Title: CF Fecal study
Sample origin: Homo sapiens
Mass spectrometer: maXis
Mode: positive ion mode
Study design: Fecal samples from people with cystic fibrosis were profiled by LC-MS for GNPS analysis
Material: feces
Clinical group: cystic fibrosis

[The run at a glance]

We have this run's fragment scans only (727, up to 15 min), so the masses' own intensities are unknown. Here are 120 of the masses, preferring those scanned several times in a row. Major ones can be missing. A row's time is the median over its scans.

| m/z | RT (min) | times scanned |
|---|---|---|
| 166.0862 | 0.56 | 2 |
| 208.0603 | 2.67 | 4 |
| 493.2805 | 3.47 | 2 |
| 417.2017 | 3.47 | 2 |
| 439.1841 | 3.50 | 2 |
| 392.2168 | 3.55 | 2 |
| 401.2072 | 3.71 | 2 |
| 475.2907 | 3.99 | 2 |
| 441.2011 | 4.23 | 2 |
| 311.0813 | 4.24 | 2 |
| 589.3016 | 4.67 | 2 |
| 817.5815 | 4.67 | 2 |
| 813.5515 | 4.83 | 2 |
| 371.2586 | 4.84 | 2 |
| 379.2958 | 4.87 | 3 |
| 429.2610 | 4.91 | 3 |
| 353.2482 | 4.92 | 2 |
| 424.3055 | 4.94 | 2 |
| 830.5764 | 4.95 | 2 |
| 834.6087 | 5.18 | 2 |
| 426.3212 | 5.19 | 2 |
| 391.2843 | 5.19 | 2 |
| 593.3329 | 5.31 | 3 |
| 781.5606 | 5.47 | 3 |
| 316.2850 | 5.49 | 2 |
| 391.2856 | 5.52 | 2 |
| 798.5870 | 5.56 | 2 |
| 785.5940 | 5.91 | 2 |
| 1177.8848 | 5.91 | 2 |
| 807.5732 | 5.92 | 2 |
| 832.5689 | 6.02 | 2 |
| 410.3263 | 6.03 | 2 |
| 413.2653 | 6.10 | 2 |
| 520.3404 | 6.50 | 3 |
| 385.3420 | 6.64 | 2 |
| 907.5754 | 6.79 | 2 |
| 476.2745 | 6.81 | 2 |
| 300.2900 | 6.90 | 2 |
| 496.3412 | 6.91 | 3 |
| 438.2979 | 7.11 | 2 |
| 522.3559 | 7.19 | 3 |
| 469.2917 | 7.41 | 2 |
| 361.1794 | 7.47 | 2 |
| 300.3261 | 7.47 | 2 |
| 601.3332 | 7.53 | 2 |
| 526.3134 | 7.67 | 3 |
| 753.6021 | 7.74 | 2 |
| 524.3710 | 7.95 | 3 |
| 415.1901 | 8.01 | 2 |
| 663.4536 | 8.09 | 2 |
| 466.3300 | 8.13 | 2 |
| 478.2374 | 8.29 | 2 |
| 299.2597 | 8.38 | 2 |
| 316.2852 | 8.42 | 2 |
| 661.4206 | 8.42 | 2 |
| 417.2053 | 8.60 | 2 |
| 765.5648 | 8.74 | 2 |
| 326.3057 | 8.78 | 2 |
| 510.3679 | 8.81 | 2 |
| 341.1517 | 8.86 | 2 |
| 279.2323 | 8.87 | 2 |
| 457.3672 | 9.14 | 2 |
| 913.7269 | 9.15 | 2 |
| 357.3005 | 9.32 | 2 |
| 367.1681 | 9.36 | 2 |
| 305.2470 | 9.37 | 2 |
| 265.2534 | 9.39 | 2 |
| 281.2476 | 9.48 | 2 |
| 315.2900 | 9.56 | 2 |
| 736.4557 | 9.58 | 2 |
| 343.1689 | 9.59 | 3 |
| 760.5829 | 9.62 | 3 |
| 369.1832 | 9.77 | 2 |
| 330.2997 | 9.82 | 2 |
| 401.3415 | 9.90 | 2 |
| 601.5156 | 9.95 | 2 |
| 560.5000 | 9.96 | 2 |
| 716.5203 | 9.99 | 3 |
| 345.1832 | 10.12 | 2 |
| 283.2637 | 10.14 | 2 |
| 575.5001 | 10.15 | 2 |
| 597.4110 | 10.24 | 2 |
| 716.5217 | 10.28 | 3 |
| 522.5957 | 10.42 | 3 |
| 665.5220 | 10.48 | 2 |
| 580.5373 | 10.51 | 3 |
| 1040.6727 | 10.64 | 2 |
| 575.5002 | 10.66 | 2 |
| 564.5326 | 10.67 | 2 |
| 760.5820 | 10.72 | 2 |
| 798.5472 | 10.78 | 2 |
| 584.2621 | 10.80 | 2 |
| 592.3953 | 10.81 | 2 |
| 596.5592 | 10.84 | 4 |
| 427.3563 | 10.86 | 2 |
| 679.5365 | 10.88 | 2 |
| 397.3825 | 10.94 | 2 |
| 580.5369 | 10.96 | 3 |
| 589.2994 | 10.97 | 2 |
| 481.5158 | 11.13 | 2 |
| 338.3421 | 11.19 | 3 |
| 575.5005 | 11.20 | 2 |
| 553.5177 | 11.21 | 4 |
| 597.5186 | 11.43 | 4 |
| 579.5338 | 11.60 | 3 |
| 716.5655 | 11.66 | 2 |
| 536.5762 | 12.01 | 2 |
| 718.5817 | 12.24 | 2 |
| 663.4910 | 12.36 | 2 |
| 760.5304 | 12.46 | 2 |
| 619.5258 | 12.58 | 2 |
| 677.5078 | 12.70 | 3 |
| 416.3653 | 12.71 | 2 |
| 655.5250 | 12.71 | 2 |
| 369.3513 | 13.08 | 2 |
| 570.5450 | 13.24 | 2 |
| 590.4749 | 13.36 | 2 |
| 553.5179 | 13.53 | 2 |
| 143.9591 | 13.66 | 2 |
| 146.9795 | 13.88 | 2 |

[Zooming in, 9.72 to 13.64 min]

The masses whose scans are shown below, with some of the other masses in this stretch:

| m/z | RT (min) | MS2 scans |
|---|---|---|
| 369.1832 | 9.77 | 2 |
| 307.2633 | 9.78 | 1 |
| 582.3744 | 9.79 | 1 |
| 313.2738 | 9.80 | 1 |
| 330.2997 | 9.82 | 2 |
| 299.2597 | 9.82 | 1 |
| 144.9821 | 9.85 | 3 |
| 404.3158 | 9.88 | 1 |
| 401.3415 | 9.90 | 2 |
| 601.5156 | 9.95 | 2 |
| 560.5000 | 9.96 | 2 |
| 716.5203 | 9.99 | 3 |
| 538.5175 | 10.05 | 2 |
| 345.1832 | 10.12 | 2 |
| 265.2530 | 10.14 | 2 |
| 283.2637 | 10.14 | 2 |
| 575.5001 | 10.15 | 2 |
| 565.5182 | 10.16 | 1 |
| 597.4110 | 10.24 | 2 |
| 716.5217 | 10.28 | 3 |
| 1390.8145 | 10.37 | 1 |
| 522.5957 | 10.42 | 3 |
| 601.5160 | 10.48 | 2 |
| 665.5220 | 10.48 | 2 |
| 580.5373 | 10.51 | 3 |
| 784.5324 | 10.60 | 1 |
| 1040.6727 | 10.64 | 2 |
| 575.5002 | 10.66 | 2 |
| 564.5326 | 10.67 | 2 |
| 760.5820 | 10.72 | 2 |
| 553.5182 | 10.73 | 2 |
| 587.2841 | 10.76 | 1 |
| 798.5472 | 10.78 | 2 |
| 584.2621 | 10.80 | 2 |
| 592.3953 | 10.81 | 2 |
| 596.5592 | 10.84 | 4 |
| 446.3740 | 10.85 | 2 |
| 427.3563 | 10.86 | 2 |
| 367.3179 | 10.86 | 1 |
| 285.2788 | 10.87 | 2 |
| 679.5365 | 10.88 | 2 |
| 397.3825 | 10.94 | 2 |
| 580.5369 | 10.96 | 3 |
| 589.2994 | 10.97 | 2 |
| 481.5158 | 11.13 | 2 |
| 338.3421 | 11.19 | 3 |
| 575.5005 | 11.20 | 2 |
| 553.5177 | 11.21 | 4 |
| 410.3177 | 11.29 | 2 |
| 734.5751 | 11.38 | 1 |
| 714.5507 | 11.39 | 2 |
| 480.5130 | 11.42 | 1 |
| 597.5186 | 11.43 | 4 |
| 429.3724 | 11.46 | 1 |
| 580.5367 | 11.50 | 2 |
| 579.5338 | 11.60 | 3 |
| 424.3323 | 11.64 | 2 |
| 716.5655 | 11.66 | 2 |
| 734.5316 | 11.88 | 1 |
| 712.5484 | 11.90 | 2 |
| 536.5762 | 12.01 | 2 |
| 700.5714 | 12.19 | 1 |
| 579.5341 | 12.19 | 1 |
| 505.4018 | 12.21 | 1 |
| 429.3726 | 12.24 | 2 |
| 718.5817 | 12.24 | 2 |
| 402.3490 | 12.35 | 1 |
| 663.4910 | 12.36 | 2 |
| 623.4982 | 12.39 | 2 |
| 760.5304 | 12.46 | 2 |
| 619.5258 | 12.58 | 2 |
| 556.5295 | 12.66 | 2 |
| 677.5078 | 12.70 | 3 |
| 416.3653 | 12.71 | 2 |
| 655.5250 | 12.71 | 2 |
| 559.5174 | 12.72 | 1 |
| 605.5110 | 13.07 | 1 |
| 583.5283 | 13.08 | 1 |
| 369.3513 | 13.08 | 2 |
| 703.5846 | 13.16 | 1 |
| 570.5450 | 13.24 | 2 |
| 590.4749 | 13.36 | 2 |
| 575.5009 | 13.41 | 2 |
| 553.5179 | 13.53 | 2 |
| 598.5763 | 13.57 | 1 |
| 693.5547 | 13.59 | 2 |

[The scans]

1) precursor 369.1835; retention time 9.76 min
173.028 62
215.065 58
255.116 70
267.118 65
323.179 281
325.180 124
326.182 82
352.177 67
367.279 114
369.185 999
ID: Precursor loses CH2O2 to 323.179. Formula: undetermined. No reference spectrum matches.

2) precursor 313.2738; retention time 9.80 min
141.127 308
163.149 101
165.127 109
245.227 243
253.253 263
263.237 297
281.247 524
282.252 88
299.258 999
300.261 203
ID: C19H37O3+; most likely C19H36O3 as [M+H]+. No structure assigned. (p = 0.92). Class: Fatty Acyls.
Peak assignments: 141.127 C9H17O+ (loss of C10H20O2); 163.149 C12H19+; 165.127 C11H17O+; 245.227 C18H29+; 253.253 C17H33O+ (loss of C2H4O2); 263.237 C18H31O+; 281.247 C18H33O2+ (loss of CH4O); 299.258 C18H35O3+ (loss of CH2)

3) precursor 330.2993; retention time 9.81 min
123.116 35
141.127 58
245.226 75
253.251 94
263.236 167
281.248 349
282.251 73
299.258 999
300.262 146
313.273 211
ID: Appears at about the same time as scan 2, and the two masses fit one molecule, C19H36O3, as [M+H]+ there and [M+NH4]+ here. The ion is then C19H40NO3+.
Peak assignments: 141.127 C9H17O+ (loss of C10H23NO2); 245.226 C18H29+; 253.251 C17H33O+ (loss of C2H7NO2); 263.236 C18H31O+; 281.248 C18H33O2+; 299.258 C18H35O3+ (loss of CH5N); 313.273 C19H37O3+ (loss of NH3)

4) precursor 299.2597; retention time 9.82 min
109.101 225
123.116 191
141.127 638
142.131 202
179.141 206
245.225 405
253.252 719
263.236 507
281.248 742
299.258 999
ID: Composition C18H35O3+; not identified further. Possibly formed in the source. (p = 1.00).
Peak assignments: 109.101 C8H13+ (loss of C10H22O3); 123.116 C9H15+ (loss of C9H20O3); 141.127 C9H17O+ (loss of C9H18O2); 245.225 C18H29+ (loss of 3 H2O); 253.252 C17H33O+ (loss of CH2O2); 263.236 C18H31O+ (loss of 2 H2O); 281.248 C18H33O2+ (loss of H2O); 299.258 C18H35O3+ (precursor)

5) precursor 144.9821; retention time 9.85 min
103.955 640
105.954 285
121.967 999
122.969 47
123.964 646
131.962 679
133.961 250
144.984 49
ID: Likely inorganic or metal-containing ion. (p = 0.80)

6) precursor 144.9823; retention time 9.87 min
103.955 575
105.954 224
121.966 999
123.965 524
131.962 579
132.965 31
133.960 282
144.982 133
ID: Likely inorganic or metal-containing ion. (p = 0.80)

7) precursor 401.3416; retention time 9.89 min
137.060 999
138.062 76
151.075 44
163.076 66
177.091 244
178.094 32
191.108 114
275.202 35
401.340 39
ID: Composition C27H45O2+; not identified further. (p = 0.99). Class: Prenol lipids.
Peak assignments: 137.060 C8H9O2+; 151.075 C9H11O2+; 163.076 C10H11O2+; 177.091 C11H13O2+; 191.108 C12H15O2+; 401.340 C27H45O2+ (precursor)

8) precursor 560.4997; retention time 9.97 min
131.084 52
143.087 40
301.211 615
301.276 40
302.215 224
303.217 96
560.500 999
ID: Composition C34H67NNaO3+; not identified further. This ion alone may not settle the call.

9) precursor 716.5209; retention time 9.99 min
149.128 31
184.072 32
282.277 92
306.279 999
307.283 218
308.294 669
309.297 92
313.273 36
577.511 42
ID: C39H75NO8P+; most likely C39H74NO8P as [M+H]+. No structure assigned. (p = 0.96).
Peak assignments: 306.279 C20H36NO+; 308.294 C20H38NO+

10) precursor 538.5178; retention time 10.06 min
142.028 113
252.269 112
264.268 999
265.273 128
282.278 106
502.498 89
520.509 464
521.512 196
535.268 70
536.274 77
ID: Fragments are those of a ceramide. Mass fits Cer 18:1;O2/16:0, C34H67NO3, as [M+H]+. Double-bond positions are not determined.
Peak assignments: 252.269 C17H34N+; 264.268 C18H34N+; 282.278 C18H36NO+; 502.498 C34H64NO+ (loss of 2 H2O); 520.509 C34H66NO2+ (loss of H2O)

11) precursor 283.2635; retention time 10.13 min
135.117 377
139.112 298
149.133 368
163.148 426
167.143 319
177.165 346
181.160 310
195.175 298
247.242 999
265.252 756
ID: Composition C18H35O2+; not identified further. (p = 1.00).
Peak assignments: 135.117 C10H15+; 139.112 C9H15O+ (loss of C9H20O); 149.133 C11H17+; 167.143 C11H19O+ (loss of C7H16O); 181.160 C12H21O+ (loss of C6H14O); 195.175 C13H23O+ (loss of C5H12O); 247.242 C18H31+ (loss of 2 H2O); 265.252 C18H33O+ (loss of H2O)

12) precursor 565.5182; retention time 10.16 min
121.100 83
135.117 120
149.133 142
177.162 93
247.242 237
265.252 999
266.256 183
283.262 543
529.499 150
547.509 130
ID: Composition C36H69O4+; not identified further. (p = 1.00).
Peak assignments: 121.100 C9H13+; 135.117 C10H15+; 149.133 C11H17+; 177.162 C13H21+; 247.242 C18H31+; 265.252 C18H33O+; 283.262 C18H35O2+; 529.499 C36H65O2+ (loss of 2 H2O); 547.509 C36H67O3+ (loss of H2O)

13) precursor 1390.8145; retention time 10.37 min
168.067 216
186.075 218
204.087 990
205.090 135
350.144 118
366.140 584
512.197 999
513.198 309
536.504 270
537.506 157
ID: C66H121N2O28+; most likely C66H120N2O28 as [M+H]+. No structure assigned. (p = 0.79) Class: Sphingolipids. The selected precursor is its M+1 isotope peak.

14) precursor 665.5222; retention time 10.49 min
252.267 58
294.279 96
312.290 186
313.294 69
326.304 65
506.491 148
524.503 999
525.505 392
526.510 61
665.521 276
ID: C35H74N2O7P+; most likely C35H73N2O7P as [M+H]+. No structure assigned. (p = 0.96).
Peak assignments: 252.267 C17H34N+; 294.279 C19H36NO+; 312.290 C19H38NO2+; 326.304 C20H40NO2+; 506.491 C33H64NO2+; 524.503 C33H66NO3+ (loss of C2H8NO4P); 665.521 C35H74N2O7P+ (precursor)

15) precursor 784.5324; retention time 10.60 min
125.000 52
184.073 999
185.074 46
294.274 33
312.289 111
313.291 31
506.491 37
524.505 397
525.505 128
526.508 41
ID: C39H79NO12P+; most likely C39H78NO12P as [M+H]+. No structure assigned. (p = 0.96).
Peak assignments: 125.000 C2H6O4P+; 184.073 C5H15NO4P+; 312.289 C19H38NO2+; 524.505 C33H66NO3+; 525.505 C37H65O+

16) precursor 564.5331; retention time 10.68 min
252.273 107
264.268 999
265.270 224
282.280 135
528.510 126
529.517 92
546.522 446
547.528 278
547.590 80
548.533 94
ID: [M+H]+ of Cer 18:1;O2/18:1, C36H69NO3 (rule-based lipid annotation).
Peak assignments: 264.268 C18H34N+; 282.280 C18H36NO+; 528.510 C36H66NO+ (loss of 2 H2O); 546.522 C36H68NO2+ (loss of H2O)

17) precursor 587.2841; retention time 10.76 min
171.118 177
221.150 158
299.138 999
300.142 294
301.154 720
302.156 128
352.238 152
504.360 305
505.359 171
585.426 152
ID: Low-mass fragments fit 171.118 C13H15+. Formula: undetermined. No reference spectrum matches.

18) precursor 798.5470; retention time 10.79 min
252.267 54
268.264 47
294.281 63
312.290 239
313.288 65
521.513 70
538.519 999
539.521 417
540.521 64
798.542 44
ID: C40H81NO12P+; most likely C40H80NO12P as [M+H]+. No structure assigned. (p = 0.96).
Peak assignments: 268.264 C17H34NO+; 294.281 C19H36NO+; 312.290 C19H38NO2+; 313.288 C23H37+; 538.519 C34H68NO3+; 798.542 C40H81NO12P+ (precursor)

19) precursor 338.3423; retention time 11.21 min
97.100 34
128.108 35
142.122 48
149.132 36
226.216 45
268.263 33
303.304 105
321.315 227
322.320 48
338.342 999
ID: C22H44NO+; most likely C22H43NO as [M+H]+. No structure assigned. (p = 0.95).
Peak assignments: 128.108 C7H14NO+; 142.122 C8H16NO+ (loss of C14H28); 149.132 C11H17+; 226.216 C14H28NO+ (loss of C8H16); 268.263 C17H34NO+ (loss of C5H10); 303.304 C22H39+ (loss of H2O + NH3); 321.315 C22H41O+ (loss of NH3); 338.342 C22H44NO+ (precursor)

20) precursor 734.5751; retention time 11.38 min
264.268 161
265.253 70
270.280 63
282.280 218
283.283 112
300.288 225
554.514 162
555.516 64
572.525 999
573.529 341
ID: C40H80NO10+; most likely C40H79NO10 as [M+H]+. No structure assigned. (p = 0.99). Class: Sphingolipids.
Peak assignments: 264.268 C18H34N+; 265.253 C18H33O+; 270.280 C17H36NO+; 282.280 C18H36NO+; 300.288 C18H38NO2+; 554.514 C34H68NO4+ (loss of C6H12O6); 572.525 C34H70NO5+ (loss of C6H10O5)

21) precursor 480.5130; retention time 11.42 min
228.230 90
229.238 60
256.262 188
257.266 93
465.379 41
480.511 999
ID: Composition C32H66NO+; not identified further. (p = 0.96).
Peak assignments: 228.230 C14H30NO+; 256.262 C16H34NO+; 480.511 C32H66NO+ (precursor)
Structure candidates for C32H65NO [M+H]+, most likely first: N-hexadecylhexadecanamide, CCCCCCCCCCCCCCCCNC(=O)CCCCCCCCCCCCCCC (33%); N-octadecyltetradecanamide, CCCCCCCCCCCCCCCCCCNC(=O)CCCCCCCCCCCCC (10%); 2-ethyl-N-hexadecyltetradecanamide, CCCCCCCCCCCCCCCCNC(=O)C(CC)CCCCCCCCCCCC (10%); not listed (47%)

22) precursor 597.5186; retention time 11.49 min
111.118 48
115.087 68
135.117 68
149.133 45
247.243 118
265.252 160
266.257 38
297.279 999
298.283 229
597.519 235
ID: Low-mass fragments fit 135.117 C10H15+, 115.087 C5H11N2O+. Formula: undetermined. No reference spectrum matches.

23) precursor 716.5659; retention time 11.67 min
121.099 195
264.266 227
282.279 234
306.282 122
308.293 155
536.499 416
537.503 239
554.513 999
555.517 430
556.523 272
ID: Lipid HexCer 34:0;O4 (C40H79NO10, [M+H-H2O]+); chains and positions are not fixed. (p = 0.92).
Peak assignments: 282.279 C18H36NO+; 308.293 C20H38NO+; 537.503 C38H65O+; 554.513 C34H68NO4+ (loss of C6H10O5); 556.523 C38H68O2+•

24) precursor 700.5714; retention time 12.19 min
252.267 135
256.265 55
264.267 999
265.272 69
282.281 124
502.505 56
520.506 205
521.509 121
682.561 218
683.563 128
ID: [M+H]+ of HexCer 18:1;O2/16:0, C40H77NO8 (rule-based lipid annotation).
Peak assignments: 252.267 C17H34N+; 256.265 C16H34NO+; 264.267 C18H34N+; 520.506 C34H66NO2+ (loss of C6H12O6); 521.509 C38H65+; 682.561 C40H76NO7+ (loss of H2O)

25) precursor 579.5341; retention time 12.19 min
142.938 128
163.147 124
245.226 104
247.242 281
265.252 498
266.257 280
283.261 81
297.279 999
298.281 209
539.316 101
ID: Composition C37H71O4+; not identified further. (p = 0.99). Class: Fatty Acyls.
Peak assignments: 163.147 C12H19+; 245.226 C18H29+; 247.242 C18H31+; 265.252 C18H33O+; 283.261 C18H35O2+; 297.279 C19H37O2+

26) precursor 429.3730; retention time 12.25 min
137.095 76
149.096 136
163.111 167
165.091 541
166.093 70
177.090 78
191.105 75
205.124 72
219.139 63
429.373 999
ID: Composition C29H49O2+; not identified further. (p = 0.96).
Peak assignments: 137.095 C9H13O+; 149.096 C10H13O+; 163.111 C11H15O+; 165.091 C10H13O2+; 177.090 C11H13O2+; 191.105 C12H15O2+; 205.124 C13H17O2+; 219.139 C14H19O2+; 429.373 C29H49O2+ (precursor)

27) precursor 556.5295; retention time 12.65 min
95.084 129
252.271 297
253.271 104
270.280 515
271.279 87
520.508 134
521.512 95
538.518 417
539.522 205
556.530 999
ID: C34H70NO4+; most likely C34H69NO4 as [M+H]+. No structure assigned. (p = 0.97). Class: Sphingolipids.
Peak assignments: 95.084 C7H11+; 270.280 C17H36NO+; 520.508 C34H66NO2+ (loss of 2 H2O); 538.518 C34H68NO3+ (loss of H2O); 556.530 C34H70NO4+ (precursor)

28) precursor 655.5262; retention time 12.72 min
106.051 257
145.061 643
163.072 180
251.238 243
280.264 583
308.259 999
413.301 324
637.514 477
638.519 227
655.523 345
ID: C37H71N2O7+; most likely C37H70N2O7 as [M+H]+. No structure assigned. (p = 0.98).
Peak assignments: 106.051 C3H8NO3+; 145.061 C5H9N2O3+; 163.072 C5H11N2O4+; 251.238 C17H31O+; 280.264 C18H34NO+; 308.259 C19H34NO2+; 413.301 C22H41N2O5+; 637.514 C37H69N2O6+ (loss of H2O); 655.523 C37H71N2O7+ (precursor)
Structure candidates for C37H70N2O7 [M+H]+, most likely first: CC(C)CCCCCCCCCCCC(=O)OC(CCCCCCCCCCCC(C)C)CC(=O)NCC(=O)NC(CO)C(=O)O (49%); NAGlySer 15:0/17:0, CCCCCCCCCCCCCCC(=O)OC(CCCCCCCC)CCCCCCCC(=O)NCC(=O)NC(CO)C(=O)O (5%); not listed (46%)

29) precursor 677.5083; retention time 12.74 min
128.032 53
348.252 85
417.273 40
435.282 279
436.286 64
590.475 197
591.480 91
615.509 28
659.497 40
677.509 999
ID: Elutes with scan 28, and the two masses fit one molecule, C37H70N2O7, as [M+H]+ there and [M+Na]+ here. That would make the ion C37H70N2NaO7+.
Peak assignments: 128.032 C3H7NNaO3+; 417.273 C22H38N2NaO4+; 435.282 C22H40N2NaO5+; 615.509 C36H68N2NaO4+ (loss of CH2O3); 659.497 C37H68N2NaO6+ (loss of H2O); 677.509 C37H70N2NaO7+ (precursor)
Structure candidates for C37H70N2O7 [M+Na]+, most likely first: CC(C)CCCCCCCCCCCC(=O)OC(CCCCCCCCCCCC(C)C)CC(=O)NCC(=O)NC(CO)C(=O)O (48%); NAGlySer 15:0/17:0, CCCCCCCCCCCCCCC(=O)OC(CCCCCCCC)CCCCCCCC(=O)NCC(=O)NC(CO)C(=O)O (7%); CCCC(C)CCCCCCCCCC(CC(=O)NCC(=O)NC(CO)C(=O)O)OC(=O)CCCCCCCCCCCC(C)C (5%); not listed (40%)

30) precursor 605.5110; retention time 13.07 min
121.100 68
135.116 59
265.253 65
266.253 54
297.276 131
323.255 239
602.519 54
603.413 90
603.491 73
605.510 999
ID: C36H70NaO5+; most likely C36H70O5 as [M+Na]+. No structure assigned. This ion alone may not settle the call. (p = 0.91).
Peak assignments: 121.100 C9H13+; 135.116 C10H15+; 265.253 C18H33O+; 323.255 C18H36NaO3+; 605.510 C36H70NaO5+ (precursor)

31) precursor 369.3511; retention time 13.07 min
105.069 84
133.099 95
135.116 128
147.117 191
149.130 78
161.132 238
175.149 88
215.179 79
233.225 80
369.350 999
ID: Composition C27H45+; not identified further. (p = 1.00).
Peak assignments: 105.069 C8H9+; 135.116 C10H15+; 147.117 C11H15+; 161.132 C12H17+; 175.149 C13H19+ (loss of C14H26); 215.179 C16H23+ (loss of C11H22); 233.225 C17H29+ (loss of C10H16); 369.350 C27H45+ (precursor)

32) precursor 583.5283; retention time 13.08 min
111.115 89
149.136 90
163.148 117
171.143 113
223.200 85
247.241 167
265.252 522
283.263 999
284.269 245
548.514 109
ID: Comes out with scan 30, and the two masses fit one molecule, C36H70O5, as [M+Na]+ there and [M+H]+ here. The ion is then C36H71O5+.
Peak assignments: 163.148 C12H19+; 247.241 C18H31+; 265.252 C18H33O+; 283.263 C18H35O2+
Structure candidates for C36H70O5 [M+H]+, most likely first: 12-(12-hydroxyoctadecanoyloxy)octadecanoic acid, CCCCCCC(O)CCCCCCCCCCC(=O)OC(CCCCCC)CCCCCCCCCCC(=O)O (13%); 12-(7-hydroxyoctadecanoyloxy)octadecanoic acid, CCCCCCCCCCCC(O)CCCCCC(=O)OC(CCCCCC)CCCCCCCCCCC(=O)O (6%); not listed (81%)

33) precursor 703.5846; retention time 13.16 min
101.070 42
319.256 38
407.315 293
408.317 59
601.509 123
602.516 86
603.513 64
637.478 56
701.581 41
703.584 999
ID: Tentative composition C42H80NaO6+. A better scan would help confirm this.

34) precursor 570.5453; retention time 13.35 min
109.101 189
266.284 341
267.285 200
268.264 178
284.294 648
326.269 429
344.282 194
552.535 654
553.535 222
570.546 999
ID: C35H72NO4+; most likely C35H71NO4 as [M+H]+. No structure assigned. (p = 0.95).
Peak assignments: 109.101 C8H13+; 266.284 C18H36N+; 268.264 C17H34NO+; 284.294 C18H38NO+; 344.282 C19H38NO4+; 552.535 C35H70NO3+ (loss of H2O); 570.546 C35H72NO4+ (precursor)

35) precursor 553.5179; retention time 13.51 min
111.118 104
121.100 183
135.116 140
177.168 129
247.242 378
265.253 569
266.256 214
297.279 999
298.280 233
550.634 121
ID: Composition C35H69O4+; not identified further. (p = 0.99).
Peak assignments: 121.100 C9H13+; 135.116 C10H15+; 247.242 C18H31+; 265.253 C18H33O+; 297.279 C19H37O2+

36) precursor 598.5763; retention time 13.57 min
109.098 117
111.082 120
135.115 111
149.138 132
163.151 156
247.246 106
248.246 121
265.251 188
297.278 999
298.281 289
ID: Tentative composition C37H76NO4+. (p = 0.84).
Peak assignments: 265.251 C18H33O+; 297.278 C19H37O2+

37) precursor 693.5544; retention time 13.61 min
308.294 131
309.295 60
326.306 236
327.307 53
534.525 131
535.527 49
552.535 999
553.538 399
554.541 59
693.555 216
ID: Lipid PE-Cer 35:0;O3 (C37H77N2O7P, [M+H]+); chains and positions are not fixed. (p = 0.91).
Peak assignments: 308.294 C20H38NO+; 326.306 C20H40NO2+; 534.525 C35H68NO2+; 552.535 C35H70NO3+ (loss of C2H8NO4P); 693.555 C37H78N2O7P+ (precursor)

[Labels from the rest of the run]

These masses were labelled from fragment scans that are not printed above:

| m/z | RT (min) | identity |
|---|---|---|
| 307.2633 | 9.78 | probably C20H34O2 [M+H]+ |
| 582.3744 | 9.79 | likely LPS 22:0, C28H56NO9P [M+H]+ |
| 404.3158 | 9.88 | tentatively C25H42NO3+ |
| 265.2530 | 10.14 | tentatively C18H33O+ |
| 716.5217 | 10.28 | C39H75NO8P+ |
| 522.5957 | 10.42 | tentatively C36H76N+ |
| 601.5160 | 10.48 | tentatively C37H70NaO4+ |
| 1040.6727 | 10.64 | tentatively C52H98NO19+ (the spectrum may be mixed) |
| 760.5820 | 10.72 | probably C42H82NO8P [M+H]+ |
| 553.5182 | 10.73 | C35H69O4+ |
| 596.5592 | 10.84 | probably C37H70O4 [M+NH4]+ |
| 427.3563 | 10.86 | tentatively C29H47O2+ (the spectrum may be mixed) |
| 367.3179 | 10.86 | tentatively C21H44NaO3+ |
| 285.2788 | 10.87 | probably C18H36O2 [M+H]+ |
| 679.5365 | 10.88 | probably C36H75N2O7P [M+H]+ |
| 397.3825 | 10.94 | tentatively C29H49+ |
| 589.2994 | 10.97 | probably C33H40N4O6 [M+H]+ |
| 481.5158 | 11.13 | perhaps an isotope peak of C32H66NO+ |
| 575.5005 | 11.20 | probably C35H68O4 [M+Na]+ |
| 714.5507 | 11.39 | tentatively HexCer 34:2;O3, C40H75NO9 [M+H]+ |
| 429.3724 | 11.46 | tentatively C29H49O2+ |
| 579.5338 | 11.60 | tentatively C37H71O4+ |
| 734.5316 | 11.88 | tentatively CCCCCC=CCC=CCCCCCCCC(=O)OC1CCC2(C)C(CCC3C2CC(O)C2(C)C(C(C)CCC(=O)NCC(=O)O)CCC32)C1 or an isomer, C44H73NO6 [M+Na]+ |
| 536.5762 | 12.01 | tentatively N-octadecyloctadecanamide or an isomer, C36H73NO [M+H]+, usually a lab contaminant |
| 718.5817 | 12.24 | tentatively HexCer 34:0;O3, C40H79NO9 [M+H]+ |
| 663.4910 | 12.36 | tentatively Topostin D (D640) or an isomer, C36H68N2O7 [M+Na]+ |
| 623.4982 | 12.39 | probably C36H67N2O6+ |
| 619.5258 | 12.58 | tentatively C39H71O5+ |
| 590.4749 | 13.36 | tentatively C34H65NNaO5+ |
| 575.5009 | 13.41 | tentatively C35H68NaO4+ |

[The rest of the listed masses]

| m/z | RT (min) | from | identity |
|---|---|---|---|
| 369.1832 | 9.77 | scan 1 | not assigned |
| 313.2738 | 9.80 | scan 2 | probably C19H36O3 [M+H]+ |
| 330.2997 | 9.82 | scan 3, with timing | probably [M+NH4]+ of the molecule that gives 313.2738 (C19H36O3) |
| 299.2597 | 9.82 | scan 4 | C18H35O3+ |
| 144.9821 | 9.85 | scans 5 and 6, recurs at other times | probably an inorganic or metal-containing ion (perhaps background, or a peak's tail) |
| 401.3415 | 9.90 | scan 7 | C27H45O2+ |
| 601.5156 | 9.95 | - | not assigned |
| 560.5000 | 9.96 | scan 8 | probably C34H67NNaO3+ |
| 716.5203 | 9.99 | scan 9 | probably C39H74NO8P [M+H]+ |
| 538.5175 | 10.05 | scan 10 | Cer 18:1;O2/16:0, C34H67NO3 [M+H]+ |
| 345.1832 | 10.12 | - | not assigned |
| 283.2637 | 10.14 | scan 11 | C18H35O2+ |
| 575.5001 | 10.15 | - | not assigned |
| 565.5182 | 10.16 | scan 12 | C36H69O4+ |
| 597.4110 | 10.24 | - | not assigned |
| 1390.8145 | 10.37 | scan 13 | perhaps an isotope peak of C66H121N2O28+ |
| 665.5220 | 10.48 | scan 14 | probably C35H73N2O7P [M+H]+ |
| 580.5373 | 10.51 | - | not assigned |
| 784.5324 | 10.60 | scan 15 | probably C39H78NO12P [M+H]+ |
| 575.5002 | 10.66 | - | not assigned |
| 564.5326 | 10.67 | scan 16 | Cer 18:1;O2/18:1, C36H69NO3 [M+H]+ |
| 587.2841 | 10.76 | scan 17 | not assigned |
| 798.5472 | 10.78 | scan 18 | probably C40H80NO12P [M+H]+ |
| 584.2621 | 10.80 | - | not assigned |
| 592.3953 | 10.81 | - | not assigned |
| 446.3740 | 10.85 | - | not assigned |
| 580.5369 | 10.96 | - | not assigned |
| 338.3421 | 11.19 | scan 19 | probably C22H43NO [M+H]+ |
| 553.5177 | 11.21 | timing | probably [M+H]+ of the molecule that gives 575.5005 (C35H68O4) |
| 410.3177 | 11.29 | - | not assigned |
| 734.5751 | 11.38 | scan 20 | probably C40H79NO10 [M+H]+ |
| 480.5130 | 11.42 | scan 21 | C32H66NO+ |
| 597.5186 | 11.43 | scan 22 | not assigned |
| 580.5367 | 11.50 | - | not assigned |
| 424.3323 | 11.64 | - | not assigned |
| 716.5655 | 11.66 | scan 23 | HexCer 34:0;O4, C40H79NO10 [M+H-H2O]+ |
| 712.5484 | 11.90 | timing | probably [M+H]+ of the molecule that gives 734.5316 (C44H73NO6) |
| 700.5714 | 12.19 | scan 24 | HexCer 18:1;O2/16:0, C40H77NO8 [M+H]+ |
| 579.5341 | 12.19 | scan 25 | C37H71O4+ |
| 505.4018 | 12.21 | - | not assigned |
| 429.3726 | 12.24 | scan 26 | C29H49O2+ |
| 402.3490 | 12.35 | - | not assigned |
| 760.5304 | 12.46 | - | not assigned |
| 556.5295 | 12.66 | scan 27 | probably C34H69NO4 [M+H]+ |
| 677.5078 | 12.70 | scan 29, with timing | probably [M+Na]+ of the molecule that gives 655.5250 (C37H70N2O7) |
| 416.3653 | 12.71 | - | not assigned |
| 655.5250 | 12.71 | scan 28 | probably C37H70N2O7 [M+H]+ |
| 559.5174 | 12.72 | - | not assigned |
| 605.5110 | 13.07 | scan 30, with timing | probably [M+Na]+ of the molecule that gives 583.5283 (C36H70O5) |
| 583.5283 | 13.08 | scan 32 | probably C36H70O5 [M+H]+ |
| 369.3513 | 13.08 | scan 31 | C27H45+ |
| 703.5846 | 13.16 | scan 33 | tentatively C42H80NaO6+ |
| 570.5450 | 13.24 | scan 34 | probably C35H71NO4 [M+H]+ |
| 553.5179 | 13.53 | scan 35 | C35H69O4+ |
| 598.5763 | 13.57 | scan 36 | tentatively C37H76NO4+ |
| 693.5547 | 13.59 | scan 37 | PE-Cer 35:0;O3, C37H77N2O7P [M+H]+ |

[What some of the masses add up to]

- At 9.80 min, 2 masses probably come from one molecule, C19H36O3: 313.2738 [M+H]+ and 330.2997 [M+NH4]+.
- At 11.20 min, 2 masses probably come from one molecule, C35H68O4: 575.5005 [M+Na]+ and 553.5177 [M+H]+.
- At 11.88 min, 2 masses probably come from one molecule, tentatively CCCCCC=CCC=CCCCCCCCC(=O)OC1CCC2(C)C(CCC3C2CC(O)C2(C)C(C(C)CCC(=O)NCC(=O)O)CCC32)C1 or an isomer (C44H73NO6): 734.5316 [M+Na]+ and 712.5484 [M+H]+.
- At 12.71 min, 2 masses probably come from one molecule, C37H70N2O7: 655.5250 [M+H]+ and 677.5078 [M+Na]+.
- At 13.08 min, 2 masses probably come from one molecule, C36H70O5: 583.5283 [M+H]+ and 605.5110 [M+Na]+.